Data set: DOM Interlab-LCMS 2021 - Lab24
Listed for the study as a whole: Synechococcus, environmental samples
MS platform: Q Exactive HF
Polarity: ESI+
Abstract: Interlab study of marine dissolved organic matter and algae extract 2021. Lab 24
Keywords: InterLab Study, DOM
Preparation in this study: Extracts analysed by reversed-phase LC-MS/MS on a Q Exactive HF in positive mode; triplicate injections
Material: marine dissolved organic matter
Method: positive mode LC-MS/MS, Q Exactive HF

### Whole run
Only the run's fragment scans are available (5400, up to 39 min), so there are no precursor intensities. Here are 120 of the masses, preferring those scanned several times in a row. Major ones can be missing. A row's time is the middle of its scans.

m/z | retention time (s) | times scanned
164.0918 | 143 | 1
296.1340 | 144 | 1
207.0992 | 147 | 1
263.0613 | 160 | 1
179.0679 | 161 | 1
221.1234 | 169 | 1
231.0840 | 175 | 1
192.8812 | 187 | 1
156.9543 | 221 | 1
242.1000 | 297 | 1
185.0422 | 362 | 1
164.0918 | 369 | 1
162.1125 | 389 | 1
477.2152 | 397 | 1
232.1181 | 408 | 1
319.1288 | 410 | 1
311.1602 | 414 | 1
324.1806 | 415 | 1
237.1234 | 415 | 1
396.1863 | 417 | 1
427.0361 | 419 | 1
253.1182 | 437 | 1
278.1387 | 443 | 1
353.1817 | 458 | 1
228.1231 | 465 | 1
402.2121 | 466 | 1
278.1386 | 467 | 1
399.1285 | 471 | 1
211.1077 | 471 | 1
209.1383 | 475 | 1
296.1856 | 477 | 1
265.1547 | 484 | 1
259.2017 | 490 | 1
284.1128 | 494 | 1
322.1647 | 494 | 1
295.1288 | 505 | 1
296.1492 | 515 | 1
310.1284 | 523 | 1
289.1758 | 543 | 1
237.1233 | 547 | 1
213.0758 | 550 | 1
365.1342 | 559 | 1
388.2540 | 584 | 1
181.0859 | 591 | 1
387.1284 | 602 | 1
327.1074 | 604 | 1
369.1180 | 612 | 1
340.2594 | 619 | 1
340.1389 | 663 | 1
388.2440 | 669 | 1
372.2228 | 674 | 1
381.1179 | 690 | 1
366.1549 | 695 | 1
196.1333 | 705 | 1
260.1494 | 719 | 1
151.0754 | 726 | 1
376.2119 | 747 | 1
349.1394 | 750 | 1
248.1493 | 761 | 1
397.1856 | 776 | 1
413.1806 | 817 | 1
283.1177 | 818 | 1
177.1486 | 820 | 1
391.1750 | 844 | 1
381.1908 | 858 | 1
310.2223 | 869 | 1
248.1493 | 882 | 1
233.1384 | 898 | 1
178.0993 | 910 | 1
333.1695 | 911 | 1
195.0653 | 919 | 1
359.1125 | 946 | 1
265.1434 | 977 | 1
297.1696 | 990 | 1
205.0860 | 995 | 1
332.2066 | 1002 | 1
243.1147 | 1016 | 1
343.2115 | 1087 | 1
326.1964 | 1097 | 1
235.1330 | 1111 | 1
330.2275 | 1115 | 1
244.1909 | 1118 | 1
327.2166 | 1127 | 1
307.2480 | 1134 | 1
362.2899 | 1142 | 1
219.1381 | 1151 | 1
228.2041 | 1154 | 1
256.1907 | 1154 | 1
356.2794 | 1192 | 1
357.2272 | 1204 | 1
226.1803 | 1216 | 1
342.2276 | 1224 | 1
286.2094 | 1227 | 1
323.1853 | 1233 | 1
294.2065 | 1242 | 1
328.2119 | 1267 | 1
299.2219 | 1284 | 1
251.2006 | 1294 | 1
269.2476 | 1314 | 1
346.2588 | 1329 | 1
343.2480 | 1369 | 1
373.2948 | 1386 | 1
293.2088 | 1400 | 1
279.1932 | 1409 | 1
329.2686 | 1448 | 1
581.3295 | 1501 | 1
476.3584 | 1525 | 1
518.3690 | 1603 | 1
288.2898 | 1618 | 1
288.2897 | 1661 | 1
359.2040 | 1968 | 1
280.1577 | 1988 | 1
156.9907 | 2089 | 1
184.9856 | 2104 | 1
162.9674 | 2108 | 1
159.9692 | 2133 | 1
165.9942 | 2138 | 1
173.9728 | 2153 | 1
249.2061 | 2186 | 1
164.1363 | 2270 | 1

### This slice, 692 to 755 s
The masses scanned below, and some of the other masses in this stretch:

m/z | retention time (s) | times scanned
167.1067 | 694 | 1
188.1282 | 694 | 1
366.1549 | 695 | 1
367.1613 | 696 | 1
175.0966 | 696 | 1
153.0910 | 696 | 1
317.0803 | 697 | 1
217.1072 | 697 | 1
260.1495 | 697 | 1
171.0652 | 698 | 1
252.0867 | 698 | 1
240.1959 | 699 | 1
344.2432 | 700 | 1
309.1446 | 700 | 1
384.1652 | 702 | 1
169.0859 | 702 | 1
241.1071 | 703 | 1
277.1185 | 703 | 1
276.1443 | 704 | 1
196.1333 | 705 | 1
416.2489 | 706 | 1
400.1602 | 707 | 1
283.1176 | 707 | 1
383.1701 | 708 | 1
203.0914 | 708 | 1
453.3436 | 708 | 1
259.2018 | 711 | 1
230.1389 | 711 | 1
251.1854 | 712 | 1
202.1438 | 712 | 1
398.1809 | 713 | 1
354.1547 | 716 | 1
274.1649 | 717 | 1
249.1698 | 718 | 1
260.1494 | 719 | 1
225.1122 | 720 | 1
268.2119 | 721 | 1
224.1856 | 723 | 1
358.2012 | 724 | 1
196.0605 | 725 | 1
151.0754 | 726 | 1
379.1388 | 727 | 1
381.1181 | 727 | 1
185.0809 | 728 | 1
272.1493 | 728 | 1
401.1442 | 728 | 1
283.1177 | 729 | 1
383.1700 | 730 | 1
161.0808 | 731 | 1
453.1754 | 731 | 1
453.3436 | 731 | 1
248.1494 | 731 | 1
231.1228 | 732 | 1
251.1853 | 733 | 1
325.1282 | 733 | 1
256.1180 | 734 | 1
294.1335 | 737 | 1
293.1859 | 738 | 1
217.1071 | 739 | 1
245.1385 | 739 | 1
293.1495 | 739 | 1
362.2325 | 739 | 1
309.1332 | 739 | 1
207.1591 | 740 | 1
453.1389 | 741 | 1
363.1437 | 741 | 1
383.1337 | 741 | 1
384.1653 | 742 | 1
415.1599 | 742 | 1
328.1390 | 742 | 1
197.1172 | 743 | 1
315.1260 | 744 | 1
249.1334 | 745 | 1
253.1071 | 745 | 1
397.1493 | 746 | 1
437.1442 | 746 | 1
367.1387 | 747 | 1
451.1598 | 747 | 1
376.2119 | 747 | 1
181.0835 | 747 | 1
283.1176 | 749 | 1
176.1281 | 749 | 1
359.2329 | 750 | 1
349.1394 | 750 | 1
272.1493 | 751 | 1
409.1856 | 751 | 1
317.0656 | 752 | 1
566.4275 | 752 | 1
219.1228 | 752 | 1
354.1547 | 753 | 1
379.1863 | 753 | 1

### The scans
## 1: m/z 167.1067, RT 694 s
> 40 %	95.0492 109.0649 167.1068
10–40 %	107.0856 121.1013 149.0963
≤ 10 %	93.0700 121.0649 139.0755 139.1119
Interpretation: The ion is C10H15O2+. Confidence 1.00.
Peak formulas, by exact mass: m/z 93.0700 C7H9+; m/z 95.0492 C6H7O+; m/z 107.0856 C8H11+; m/z 109.0649 C7H9O+; m/z 121.0649 C8H9O+; m/z 121.1013 C9H13+; m/z 139.0755 C8H11O2+; m/z 139.1119 C9H15O+; m/z 149.0963 C10H13O+; m/z 167.1068 C10H15O2+ (precursor)

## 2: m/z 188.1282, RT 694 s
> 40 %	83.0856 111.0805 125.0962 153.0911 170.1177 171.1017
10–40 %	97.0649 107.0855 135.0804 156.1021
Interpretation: The ion is C9H18NO3+. Confidence 1.00.
Peak formulas, by exact mass: m/z 83.0856 C6H11+; m/z 97.0649 C6H9O+; m/z 107.0855 C8H11+; m/z 111.0805 C7H11O+; m/z 125.0962 C8H13O+; m/z 135.0804 C9H11O+; m/z 153.0911 C9H13O2+; m/z 156.1021 C8H14NO2+; m/z 170.1177 C9H16NO2+; m/z 171.1017 C9H15O3+

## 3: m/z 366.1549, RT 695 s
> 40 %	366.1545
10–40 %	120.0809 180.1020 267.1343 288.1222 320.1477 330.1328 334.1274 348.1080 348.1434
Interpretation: Likely formula C18H23NO7 ([M+H]+, ion C18H24NO7+).

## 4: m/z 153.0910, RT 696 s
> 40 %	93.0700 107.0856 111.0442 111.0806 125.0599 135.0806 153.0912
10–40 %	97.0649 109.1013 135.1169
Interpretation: The ion is C9H13O2+. Confidence 1.00.
Peak formulas, by exact mass: m/z 93.0700 C7H9+; m/z 97.0649 C6H9O+; m/z 107.0856 C8H11+; m/z 109.1013 C8H13+; m/z 111.0442 C6H7O2+; m/z 111.0806 C7H11O+; m/z 125.0599 C7H9O2+; m/z 135.0806 C9H11O+; m/z 153.0912 C9H13O2+ (precursor)

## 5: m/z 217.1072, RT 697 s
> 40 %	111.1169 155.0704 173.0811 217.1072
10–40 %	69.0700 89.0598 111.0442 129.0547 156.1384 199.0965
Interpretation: Best ion formula, uncertain: C10H17O5+. Confidence 0.69.
Peak formulas, by exact mass: m/z 69.0700 C5H9+; m/z 89.0598 C4H9O2+; m/z 111.0442 C6H7O2+; m/z 111.1169 C8H15+; m/z 129.0547 C6H9O3+; m/z 155.0704 C8H11O3+; m/z 173.0811 C8H13O4+; m/z 199.0965 C10H15O4+; m/z 217.1072 C10H17O5+ (precursor)

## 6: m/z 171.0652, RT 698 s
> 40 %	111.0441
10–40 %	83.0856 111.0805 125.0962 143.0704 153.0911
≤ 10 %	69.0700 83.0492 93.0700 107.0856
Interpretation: Likely formula C8H10O4 ([M+H]+, ion C8H11O4+). Confidence 0.90.
Peak formulas, by exact mass: m/z 69.0700 C5H9+; m/z 83.0492 C5H7O+; m/z 83.0856 C6H11+; m/z 93.0700 C7H9+; m/z 111.0441 C6H7O2+; m/z 143.0704 C7H11O3+

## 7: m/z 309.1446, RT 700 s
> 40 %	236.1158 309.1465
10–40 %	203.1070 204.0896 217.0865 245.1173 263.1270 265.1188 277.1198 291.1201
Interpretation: The ion is C15H21N2O5+. Confidence 0.91.
Peak formulas, by exact mass: m/z 203.1070 C13H15O2+; m/z 204.0896 C11H12N2O2+•; m/z 217.0865 C13H13O3+; m/z 236.1158 C12H16N2O3+•; m/z 265.1188 C13H17N2O4+; m/z 309.1465 C15H21N2O5+ (precursor)

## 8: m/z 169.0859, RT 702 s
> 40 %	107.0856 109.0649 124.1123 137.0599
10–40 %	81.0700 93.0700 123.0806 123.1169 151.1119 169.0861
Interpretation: The ion is C9H13O3+. Confidence 1.00.
Peak formulas, by exact mass: m/z 81.0700 C6H9+; m/z 93.0700 C7H9+; m/z 107.0856 C8H11+; m/z 109.0649 C7H9O+; m/z 123.0806 C8H11O+; m/z 137.0599 C8H9O2+; m/z 169.0861 C9H13O3+ (precursor)

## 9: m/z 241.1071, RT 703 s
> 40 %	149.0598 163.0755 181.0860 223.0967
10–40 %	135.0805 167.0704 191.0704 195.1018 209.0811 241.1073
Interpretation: The ion is C12H17O5+. Confidence 1.00.
Peak formulas, by exact mass: m/z 135.0805 C9H11O+; m/z 149.0598 C9H9O2+; m/z 163.0755 C10H11O2+; m/z 167.0704 C9H11O3+; m/z 181.0860 C10H13O3+; m/z 191.0704 C11H11O3+; m/z 195.1018 C11H15O3+; m/z 209.0811 C11H13O4+; m/z 223.0967 C12H15O4+; m/z 241.1073 C12H17O5+ (precursor)

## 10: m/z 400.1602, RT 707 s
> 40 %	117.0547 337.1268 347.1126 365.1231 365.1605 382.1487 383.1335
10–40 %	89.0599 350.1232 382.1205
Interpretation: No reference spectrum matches. Tentative formulas, best first: C18H26NO9+, score 0.84. Assuming C18H26NO9+: fragment formulas: 383.1335 C18H23O9+, 365.1231 C18H21O8+, 350.1232 C17H20NO7+, 347.1126 C18H19O7+, 117.0547 C5H9O3+, 89.0599 C4H9O2+. Neutral losses: NH3 to 383.1335, H2O + NH3 to 365.1231.

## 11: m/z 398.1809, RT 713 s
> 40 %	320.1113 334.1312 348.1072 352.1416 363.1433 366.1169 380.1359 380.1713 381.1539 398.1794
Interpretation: Best ion formula, uncertain: C19H28NO8+.

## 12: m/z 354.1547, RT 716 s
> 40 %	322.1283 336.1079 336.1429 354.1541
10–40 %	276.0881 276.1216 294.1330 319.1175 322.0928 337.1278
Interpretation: The ion is C17H24NO7+. Confidence 0.99.
Peak formulas, by exact mass: m/z 294.1330 C15H20NO5+; m/z 319.1175 C17H19O6+; m/z 322.1283 C16H20NO6+; m/z 337.1278 C17H21O7+; m/z 354.1541 C17H24NO7+ (precursor)

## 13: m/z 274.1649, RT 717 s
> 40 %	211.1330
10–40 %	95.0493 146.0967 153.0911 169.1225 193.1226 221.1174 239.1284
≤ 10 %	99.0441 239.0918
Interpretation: Likely formula C13H20O5 ([M+NH4]+, ion C13H24NO5+). Confidence 0.89.
Peak formulas, by exact mass: m/z 95.0493 C6H7O+; m/z 99.0441 C5H7O2+; m/z 153.0911 C9H13O2+; m/z 169.1225 C10H17O2+; m/z 193.1226 C12H17O2+; m/z 211.1330 C12H19O3+; m/z 221.1174 C13H17O3+; m/z 239.1284 C13H19O4+

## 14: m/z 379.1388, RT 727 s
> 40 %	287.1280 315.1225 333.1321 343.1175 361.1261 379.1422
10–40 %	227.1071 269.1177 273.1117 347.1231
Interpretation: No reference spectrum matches. No formula scored well. Neutral losses: 2 H2O to 343.1175, CH2O2 + H2O to 315.1225.

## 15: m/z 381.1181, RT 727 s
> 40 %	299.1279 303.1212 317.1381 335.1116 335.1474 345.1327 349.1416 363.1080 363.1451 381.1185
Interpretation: Best ion formula, uncertain: C18H21O9+. Confidence 0.58.
Peak formulas, by exact mass: m/z 363.1080 C18H19O8+; m/z 381.1185 C18H21O9+ (precursor)

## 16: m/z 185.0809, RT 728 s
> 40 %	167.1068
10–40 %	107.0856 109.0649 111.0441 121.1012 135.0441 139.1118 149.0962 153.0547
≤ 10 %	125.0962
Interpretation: The ion is C9H13O4+. Some main peaks are unassigned, so the spectrum may be mixed.

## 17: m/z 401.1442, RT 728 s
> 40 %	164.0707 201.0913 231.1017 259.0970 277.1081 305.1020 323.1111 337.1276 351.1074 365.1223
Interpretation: Likely formula C18H24O10 ([M+H]+, ion C18H25O10+). Confidence 0.83.
Peak formulas, by exact mass: m/z 201.0913 C13H13O2+; m/z 231.1017 C14H15O3+; m/z 259.0970 C15H15O4+; m/z 277.1081 C15H17O5+; m/z 305.1020 C16H17O6+; m/z 337.1276 C17H21O7+; m/z 351.1074 C17H19O8+

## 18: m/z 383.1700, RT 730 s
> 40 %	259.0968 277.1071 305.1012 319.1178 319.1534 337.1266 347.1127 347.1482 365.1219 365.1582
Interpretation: Likely formula C19H26O8 ([M+H]+, ion C19H27O8+). Confidence 0.92.
Peak formulas, by exact mass: m/z 277.1071 C15H17O5+; m/z 319.1178 C17H19O6+; m/z 319.1534 C18H23O5+; m/z 347.1482 C19H23O6+

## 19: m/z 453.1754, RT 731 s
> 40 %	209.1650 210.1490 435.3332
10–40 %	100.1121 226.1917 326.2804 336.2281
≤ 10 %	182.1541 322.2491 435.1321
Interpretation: Best ion formula, uncertain: C22H29O10+. A better scan would help confirm this.

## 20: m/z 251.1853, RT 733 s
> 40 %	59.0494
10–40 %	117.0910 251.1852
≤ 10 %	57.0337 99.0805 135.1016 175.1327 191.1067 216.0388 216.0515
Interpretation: [M+H]+ of C12H26O5; best candidate, uncertain: Tetrapropylene glycol, CC(O)COC(C)COC(C)COC(C)CO. Confidence 0.52. Class: Organooxygen compounds.
Peak formulas, by exact mass: m/z 59.0494 C3H7O+; m/z 117.0910 C6H13O2+; m/z 175.1327 C9H19O3+; m/z 251.1852 C12H27O5+ (precursor)
Structure candidates for C12H26O5 [M+H]+, most likely first: Tetrapropylene glycol, CC(O)COC(C)COC(C)COC(C)CO (0.52); CC(O)COCC(C)OC(C)COCC(C)O (0.07); 1-[2-[2-(2-hydroxypropoxy)propoxy]propoxy]propan-2-ol, CC(O)COCC(C)OCC(C)OCC(C)O (0.06); 3-[3-[3-(3-hydroxypropoxy)propoxy]propoxy]propan-1-ol, OCCCOCCCOCCCOCCCO (0.04); other (0.31)

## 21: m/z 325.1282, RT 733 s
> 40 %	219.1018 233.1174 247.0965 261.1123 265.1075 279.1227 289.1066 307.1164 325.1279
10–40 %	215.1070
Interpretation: Likely formula C16H20O7 ([M+H]+, ion C16H21O7+). Confidence 0.87.
Peak formulas, by exact mass: m/z 215.1070 C14H15O2+; m/z 219.1018 C13H15O3+; m/z 233.1174 C14H17O3+; m/z 247.0965 C14H15O4+; m/z 261.1123 C15H17O4+; m/z 265.1075 C14H17O5+; m/z 279.1227 C15H19O5+; m/z 289.1066 C16H17O5+; m/z 325.1279 C16H21O7+ (precursor)

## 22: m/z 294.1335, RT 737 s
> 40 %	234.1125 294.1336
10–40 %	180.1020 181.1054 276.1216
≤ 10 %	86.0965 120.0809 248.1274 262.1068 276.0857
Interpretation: Likely formula C15H19NO5 ([M+H]+, ion C15H20NO5+). Confidence 0.72.
Peak formulas, by exact mass: m/z 86.0965 C5H12N+; m/z 120.0809 C8H10N+; m/z 180.1020 C10H14NO2+; m/z 234.1125 C13H16NO3+; m/z 248.1274 C14H18NO3+; m/z 262.1068 C14H16NO4+; m/z 294.1336 C15H20NO5+ (precursor)

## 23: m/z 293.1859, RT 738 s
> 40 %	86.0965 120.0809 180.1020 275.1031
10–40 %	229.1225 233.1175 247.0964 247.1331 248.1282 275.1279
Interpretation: [M+H]+ of C16H24N2O3; a weak lead is COC(=O)C(Cc1ccccc1)NC(=O)C(N)CC(C)C or something close to it. Confidence 0.52. Class: Carboxylic acids and derivatives.
Peak formulas, by exact mass: m/z 86.0965 C5H12N+; m/z 120.0809 C8H10N+; m/z 180.1020 C10H14NO2+; m/z 229.1225 C15H17O2+; m/z 233.1175 C14H17O3+; m/z 247.1331 C15H19O3+; m/z 248.1282 C14H18NO3+
Structure candidates for C16H24N2O3 [M+H]+, most likely first: COC(=O)C(Cc1ccccc1)NC(=O)C(N)CC(C)C (0.39); other (0.61)

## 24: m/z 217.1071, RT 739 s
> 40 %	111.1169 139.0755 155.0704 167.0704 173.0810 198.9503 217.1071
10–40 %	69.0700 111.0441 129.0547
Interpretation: Best ion formula, uncertain: C10H17O5+. Confidence 0.81.
Peak formulas, by exact mass: m/z 69.0700 C5H9+; m/z 111.0441 C6H7O2+; m/z 111.1169 C8H15+; m/z 129.0547 C6H9O3+; m/z 139.0755 C8H11O2+; m/z 155.0704 C8H11O3+; m/z 167.0704 C9H11O3+; m/z 173.0810 C8H13O4+; m/z 217.1071 C10H17O5+ (precursor)

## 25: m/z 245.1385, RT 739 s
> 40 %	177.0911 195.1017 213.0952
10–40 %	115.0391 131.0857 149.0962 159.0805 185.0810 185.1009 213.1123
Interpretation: Likely formula C12H20O5 ([M+H]+, ion C12H21O5+). Confidence 0.84.
Peak formulas, by exact mass: m/z 115.0391 C5H7O3+; m/z 131.0857 C10H11+; m/z 149.0962 C10H13O+; m/z 159.0805 C11H11O+; m/z 177.0911 C11H13O2+; m/z 185.0810 C9H13O4+; m/z 195.1017 C11H15O3+; m/z 213.1123 C11H17O4+

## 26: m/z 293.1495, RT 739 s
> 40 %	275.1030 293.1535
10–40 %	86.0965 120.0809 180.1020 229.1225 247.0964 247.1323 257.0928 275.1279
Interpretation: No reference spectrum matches. No formula scored well. Small ions: 120.0809 C8H10N+, 86.0965 C5H12N+. Possible markers: 120.0809 (phenylalanine immonium), 86.0965 (leucine or isoleucine immonium).

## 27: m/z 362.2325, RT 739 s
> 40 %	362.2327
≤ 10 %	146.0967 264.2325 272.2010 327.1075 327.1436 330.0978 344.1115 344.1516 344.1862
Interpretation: Best ion formula, uncertain: C21H32NO4+.

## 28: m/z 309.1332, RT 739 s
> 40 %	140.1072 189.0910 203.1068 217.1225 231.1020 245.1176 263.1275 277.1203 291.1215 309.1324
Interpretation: Likely formula C16H20O6 ([M+H]+, ion C16H21O6+). Confidence 0.80.
Peak formulas, by exact mass: m/z 189.0910 C12H13O2+; m/z 203.1068 C13H15O2+; m/z 217.1225 C14H17O2+; m/z 231.1020 C14H15O3+; m/z 245.1176 C15H17O3+; m/z 263.1275 C15H19O4+; m/z 309.1324 C16H21O6+ (precursor)

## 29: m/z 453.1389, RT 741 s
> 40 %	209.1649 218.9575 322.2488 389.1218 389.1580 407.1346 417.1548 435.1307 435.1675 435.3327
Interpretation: Likely formula C21H24O11 ([M+H]+, ion C21H25O11+).

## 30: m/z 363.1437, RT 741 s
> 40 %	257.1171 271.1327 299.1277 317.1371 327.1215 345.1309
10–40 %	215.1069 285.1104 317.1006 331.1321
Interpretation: Likely formula C19H22O7 ([M+H]+, ion C19H23O7+). Confidence 0.90.
Peak formulas, by exact mass: m/z 215.1069 C14H15O2+; m/z 257.1171 C16H17O3+; m/z 271.1327 C17H19O3+; m/z 299.1277 C18H19O4+
Structure candidates for C19H22O7 [M+H]+, most likely first: Nagilactone C, CC(C)c1oc(=O)cc2c1C(O)C1OC(=O)C3(C)C(O)C4OC4C2(C)C13 (0.11); other (0.89)

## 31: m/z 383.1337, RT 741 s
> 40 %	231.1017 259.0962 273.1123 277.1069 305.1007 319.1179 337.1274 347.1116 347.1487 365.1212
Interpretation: Likely formula C18H22O9 ([M+H]+, ion C18H23O9+). Confidence 0.88.
Peak formulas, by exact mass: m/z 231.1017 C14H15O3+; m/z 259.0962 C15H15O4+; m/z 273.1123 C16H17O4+; m/z 277.1069 C15H17O5+; m/z 319.1179 C17H19O6+

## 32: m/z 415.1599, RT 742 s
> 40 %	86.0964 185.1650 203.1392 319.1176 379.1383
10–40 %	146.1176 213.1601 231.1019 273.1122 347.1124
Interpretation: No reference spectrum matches. No formula scored well. Neutral losses: 2 H2O to 379.1383. Small ions: 146.1176 C7H16NO2+, 86.0964 C5H12N+. Possible markers: 86.0964 (leucine or isoleucine immonium).

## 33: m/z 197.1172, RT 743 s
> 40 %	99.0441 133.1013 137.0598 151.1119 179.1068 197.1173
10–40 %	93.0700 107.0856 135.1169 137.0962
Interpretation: [M+H]+ of C11H16O3; best candidate, uncertain: Loliolide, CC1(C)CC(O)CC2(C)OC(=O)C=C12. Confidence 0.61.
Peak formulas, by exact mass: m/z 93.0700 C7H9+; m/z 99.0441 C5H7O2+; m/z 107.0856 C8H11+; m/z 133.1013 C10H13+; m/z 135.1169 C10H15+; m/z 137.0598 C8H9O2+; m/z 137.0962 C9H13O+; m/z 151.1119 C10H15O+; m/z 179.1068 C11H15O2+; m/z 197.1173 C11H17O3+ (precursor)
Structure candidates for C11H16O3 [M+H]+, most likely first: Loliolide, CC1(C)CC(O)CC2(C)OC(=O)C=C12 (0.61); other (0.39)

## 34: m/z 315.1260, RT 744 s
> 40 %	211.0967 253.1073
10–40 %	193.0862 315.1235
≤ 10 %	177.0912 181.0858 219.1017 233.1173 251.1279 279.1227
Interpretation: Probably not a sample metabolite as such: calcium adduct ion, CaC17H23O3+. Confidence 0.65.

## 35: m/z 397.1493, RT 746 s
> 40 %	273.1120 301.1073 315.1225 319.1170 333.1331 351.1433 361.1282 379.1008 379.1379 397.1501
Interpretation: Likely formula C19H24O9 ([M+H]+, ion C19H25O9+). Confidence 0.90.
Peak formulas, by exact mass: m/z 273.1120 C16H17O4+; m/z 301.1073 C17H17O5+; m/z 315.1225 C18H19O5+; m/z 319.1170 C17H19O6+; m/z 333.1331 C18H21O6+; m/z 351.1433 C18H23O7+; m/z 361.1282 C19H21O7+; m/z 397.1501 C19H25O9+ (precursor)

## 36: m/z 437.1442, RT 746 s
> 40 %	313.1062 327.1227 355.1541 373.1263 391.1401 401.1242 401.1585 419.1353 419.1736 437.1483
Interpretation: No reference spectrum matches. No formula scored well. Neutral losses: 2 H2O to 401.1242, CH2O2 to 391.1401.

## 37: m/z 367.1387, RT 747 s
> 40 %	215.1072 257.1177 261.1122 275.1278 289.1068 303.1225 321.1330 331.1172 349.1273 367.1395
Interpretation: Likely formula C18H22O8 ([M+H]+, ion C18H23O8+). Confidence 0.95.
Peak formulas, by exact mass: m/z 215.1072 C14H15O2+; m/z 257.1177 C16H17O3+; m/z 261.1122 C15H17O4+; m/z 275.1278 C16H19O4+; m/z 289.1068 C16H17O5+; m/z 303.1225 C17H19O5+; m/z 321.1330 C17H21O6+; m/z 331.1172 C18H19O6+; m/z 367.1395 C18H23O8+ (precursor)

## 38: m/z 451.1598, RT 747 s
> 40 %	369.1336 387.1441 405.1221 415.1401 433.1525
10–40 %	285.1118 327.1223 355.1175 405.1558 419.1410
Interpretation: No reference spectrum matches. No formula scored well. Neutral losses: 2 H2O to 415.1401, CH2O2 + H2O to 387.1441.

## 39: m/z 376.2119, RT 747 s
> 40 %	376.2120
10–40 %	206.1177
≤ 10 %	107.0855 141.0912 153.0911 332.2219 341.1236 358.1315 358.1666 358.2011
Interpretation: Likely formula C21H29NO5 ([M+H]+, ion C21H30NO5+). Confidence 0.72.
Peak formulas, by exact mass: m/z 107.0855 C8H11+; m/z 141.0912 C8H13O2+; m/z 153.0911 C9H13O2+; m/z 206.1177 C12H16NO2+; m/z 332.2219 C20H30NO3+; m/z 358.2011 C21H28NO4+; m/z 376.2120 C21H30NO5+ (precursor)

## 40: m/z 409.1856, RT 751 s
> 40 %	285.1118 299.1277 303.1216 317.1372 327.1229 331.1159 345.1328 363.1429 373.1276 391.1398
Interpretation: Likely formula C21H28O8 ([M+H]+, ion C21H29O8+).

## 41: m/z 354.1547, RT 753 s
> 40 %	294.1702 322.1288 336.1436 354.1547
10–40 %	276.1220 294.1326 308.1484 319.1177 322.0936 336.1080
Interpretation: Likely formula C17H23NO7 ([M+H]+, ion C17H24NO7+). Confidence 0.83.
Peak formulas, by exact mass: m/z 319.1177 C17H19O6+; m/z 322.1288 C16H20NO6+; m/z 336.1436 C17H22NO6+; m/z 354.1547 C17H24NO7+ (precursor)

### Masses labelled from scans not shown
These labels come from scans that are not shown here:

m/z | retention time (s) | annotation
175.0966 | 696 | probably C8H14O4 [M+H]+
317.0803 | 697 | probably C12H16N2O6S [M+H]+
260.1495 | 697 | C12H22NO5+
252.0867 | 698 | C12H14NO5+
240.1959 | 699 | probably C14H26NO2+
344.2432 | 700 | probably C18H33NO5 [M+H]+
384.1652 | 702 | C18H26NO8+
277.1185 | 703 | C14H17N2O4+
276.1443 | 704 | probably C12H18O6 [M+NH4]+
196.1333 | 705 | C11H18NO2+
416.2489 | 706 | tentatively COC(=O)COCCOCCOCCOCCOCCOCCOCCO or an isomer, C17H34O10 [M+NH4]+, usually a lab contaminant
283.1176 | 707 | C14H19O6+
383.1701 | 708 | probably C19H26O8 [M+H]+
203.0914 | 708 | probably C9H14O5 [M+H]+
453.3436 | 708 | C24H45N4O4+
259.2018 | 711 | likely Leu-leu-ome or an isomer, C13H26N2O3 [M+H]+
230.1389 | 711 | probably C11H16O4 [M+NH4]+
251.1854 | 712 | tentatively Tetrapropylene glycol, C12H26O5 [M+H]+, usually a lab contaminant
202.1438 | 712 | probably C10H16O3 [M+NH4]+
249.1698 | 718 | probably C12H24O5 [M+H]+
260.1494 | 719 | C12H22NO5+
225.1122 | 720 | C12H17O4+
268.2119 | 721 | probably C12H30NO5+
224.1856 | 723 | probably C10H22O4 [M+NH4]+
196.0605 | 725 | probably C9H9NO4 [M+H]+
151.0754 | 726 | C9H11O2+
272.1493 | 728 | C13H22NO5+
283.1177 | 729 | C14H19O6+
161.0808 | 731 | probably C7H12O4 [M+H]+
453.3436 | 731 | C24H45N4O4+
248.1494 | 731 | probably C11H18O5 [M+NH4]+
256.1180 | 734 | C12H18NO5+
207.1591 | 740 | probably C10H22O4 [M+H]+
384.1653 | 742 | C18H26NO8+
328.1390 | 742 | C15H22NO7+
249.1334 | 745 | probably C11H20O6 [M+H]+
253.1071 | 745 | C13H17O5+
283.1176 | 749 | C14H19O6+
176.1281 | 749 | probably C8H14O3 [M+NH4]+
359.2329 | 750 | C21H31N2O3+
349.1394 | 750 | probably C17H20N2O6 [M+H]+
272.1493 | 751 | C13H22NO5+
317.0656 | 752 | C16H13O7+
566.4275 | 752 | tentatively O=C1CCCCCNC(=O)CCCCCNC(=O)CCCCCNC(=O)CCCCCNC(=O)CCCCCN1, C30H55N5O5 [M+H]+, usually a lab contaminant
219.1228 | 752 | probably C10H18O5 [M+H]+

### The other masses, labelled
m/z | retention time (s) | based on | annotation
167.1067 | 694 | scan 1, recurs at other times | C10H15O2+ (perhaps background, or a peak's tail)
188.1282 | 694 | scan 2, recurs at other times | C9H18NO3+ (perhaps background, or a peak's tail)
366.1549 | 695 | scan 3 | probably C18H23NO7 [M+H]+
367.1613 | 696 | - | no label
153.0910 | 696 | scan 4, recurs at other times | C9H13O2+ (perhaps background, or a peak's tail)
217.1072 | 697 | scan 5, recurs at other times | tentatively C10H17O5+ (perhaps background, or a peak's tail)
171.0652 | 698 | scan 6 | probably C8H10O4 [M+H]+
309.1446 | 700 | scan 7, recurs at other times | C15H21N2O5+ (perhaps background, or a peak's tail)
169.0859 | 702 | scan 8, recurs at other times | C9H13O3+ (perhaps background, or a peak's tail)
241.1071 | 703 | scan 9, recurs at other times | C12H17O5+ (perhaps background, or a peak's tail)
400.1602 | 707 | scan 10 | no label
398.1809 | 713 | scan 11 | tentatively C19H28NO8+
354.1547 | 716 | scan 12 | C17H24NO7+
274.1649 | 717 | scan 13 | probably C13H20O5 [M+NH4]+
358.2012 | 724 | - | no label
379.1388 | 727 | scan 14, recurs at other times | no label (perhaps background, or a peak's tail)
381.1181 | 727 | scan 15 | tentatively C18H21O9+
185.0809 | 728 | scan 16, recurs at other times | probably C9H13O4+ (the spectrum may be mixed) (perhaps background, or a peak's tail)
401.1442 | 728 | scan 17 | probably C18H24O10 [M+H]+
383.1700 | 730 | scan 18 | probably C19H26O8 [M+H]+
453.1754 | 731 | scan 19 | tentatively C22H29O10+
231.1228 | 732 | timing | probably [M+H]+ of the molecule that gives 248.1494 (C11H18O5)
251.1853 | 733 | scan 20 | tentatively Tetrapropylene glycol, C12H26O5 [M+H]+, usually a lab contaminant
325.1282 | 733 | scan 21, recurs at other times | probably C16H20O7 [M+H]+ (perhaps background, or a peak's tail)
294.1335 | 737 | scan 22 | probably C15H19NO5 [M+H]+
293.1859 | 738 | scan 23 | tentatively COC(=O)C(Cc1ccccc1)NC(=O)C(N)CC(C)C or an isomer, C16H24N2O3 [M+H]+
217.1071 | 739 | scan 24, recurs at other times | tentatively C10H17O5+ (perhaps background, or a peak's tail)
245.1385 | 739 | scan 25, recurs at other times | probably C12H20O5 [M+H]+ (perhaps background, or a peak's tail)
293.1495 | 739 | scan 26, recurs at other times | no label (perhaps background, or a peak's tail)
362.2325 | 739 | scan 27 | tentatively C21H32NO4+
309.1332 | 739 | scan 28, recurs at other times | probably C16H20O6 [M+H]+ (perhaps background, or a peak's tail)
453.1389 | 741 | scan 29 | probably C21H24O11 [M+H]+
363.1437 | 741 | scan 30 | probably C19H22O7 [M+H]+
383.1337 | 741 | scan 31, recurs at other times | probably C18H22O9 [M+H]+ (perhaps background, or a peak's tail)
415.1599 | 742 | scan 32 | no label
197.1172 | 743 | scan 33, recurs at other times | tentatively Loliolide, C11H16O3 [M+H]+ (perhaps background, or a peak's tail)
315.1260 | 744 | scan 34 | probably a calcium adduct ion
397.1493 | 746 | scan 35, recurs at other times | probably C19H24O9 [M+H]+ (perhaps background, or a peak's tail)
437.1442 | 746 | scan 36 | no label
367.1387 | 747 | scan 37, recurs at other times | probably C18H22O8 [M+H]+ (perhaps background, or a peak's tail)
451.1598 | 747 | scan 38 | no label
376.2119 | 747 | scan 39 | probably C21H29NO5 [M+H]+
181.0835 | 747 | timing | probably [M+Na]+ of the molecule that gives 176.1281 (C8H14O3)
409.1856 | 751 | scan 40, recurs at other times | probably C21H28O8 [M+H]+ (perhaps background, or a peak's tail)
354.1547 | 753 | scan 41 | probably C17H23NO7 [M+H]+
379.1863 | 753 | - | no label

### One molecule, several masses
- At 731 s, 2 masses probably come from one molecule, C11H18O5: 248.1494 [M+NH4]+ and 231.1228 [M+H]+.
- At 749 s, 2 masses probably come from one molecule, C8H14O3: 176.1281 [M+NH4]+ and 181.0835 [M+Na]+.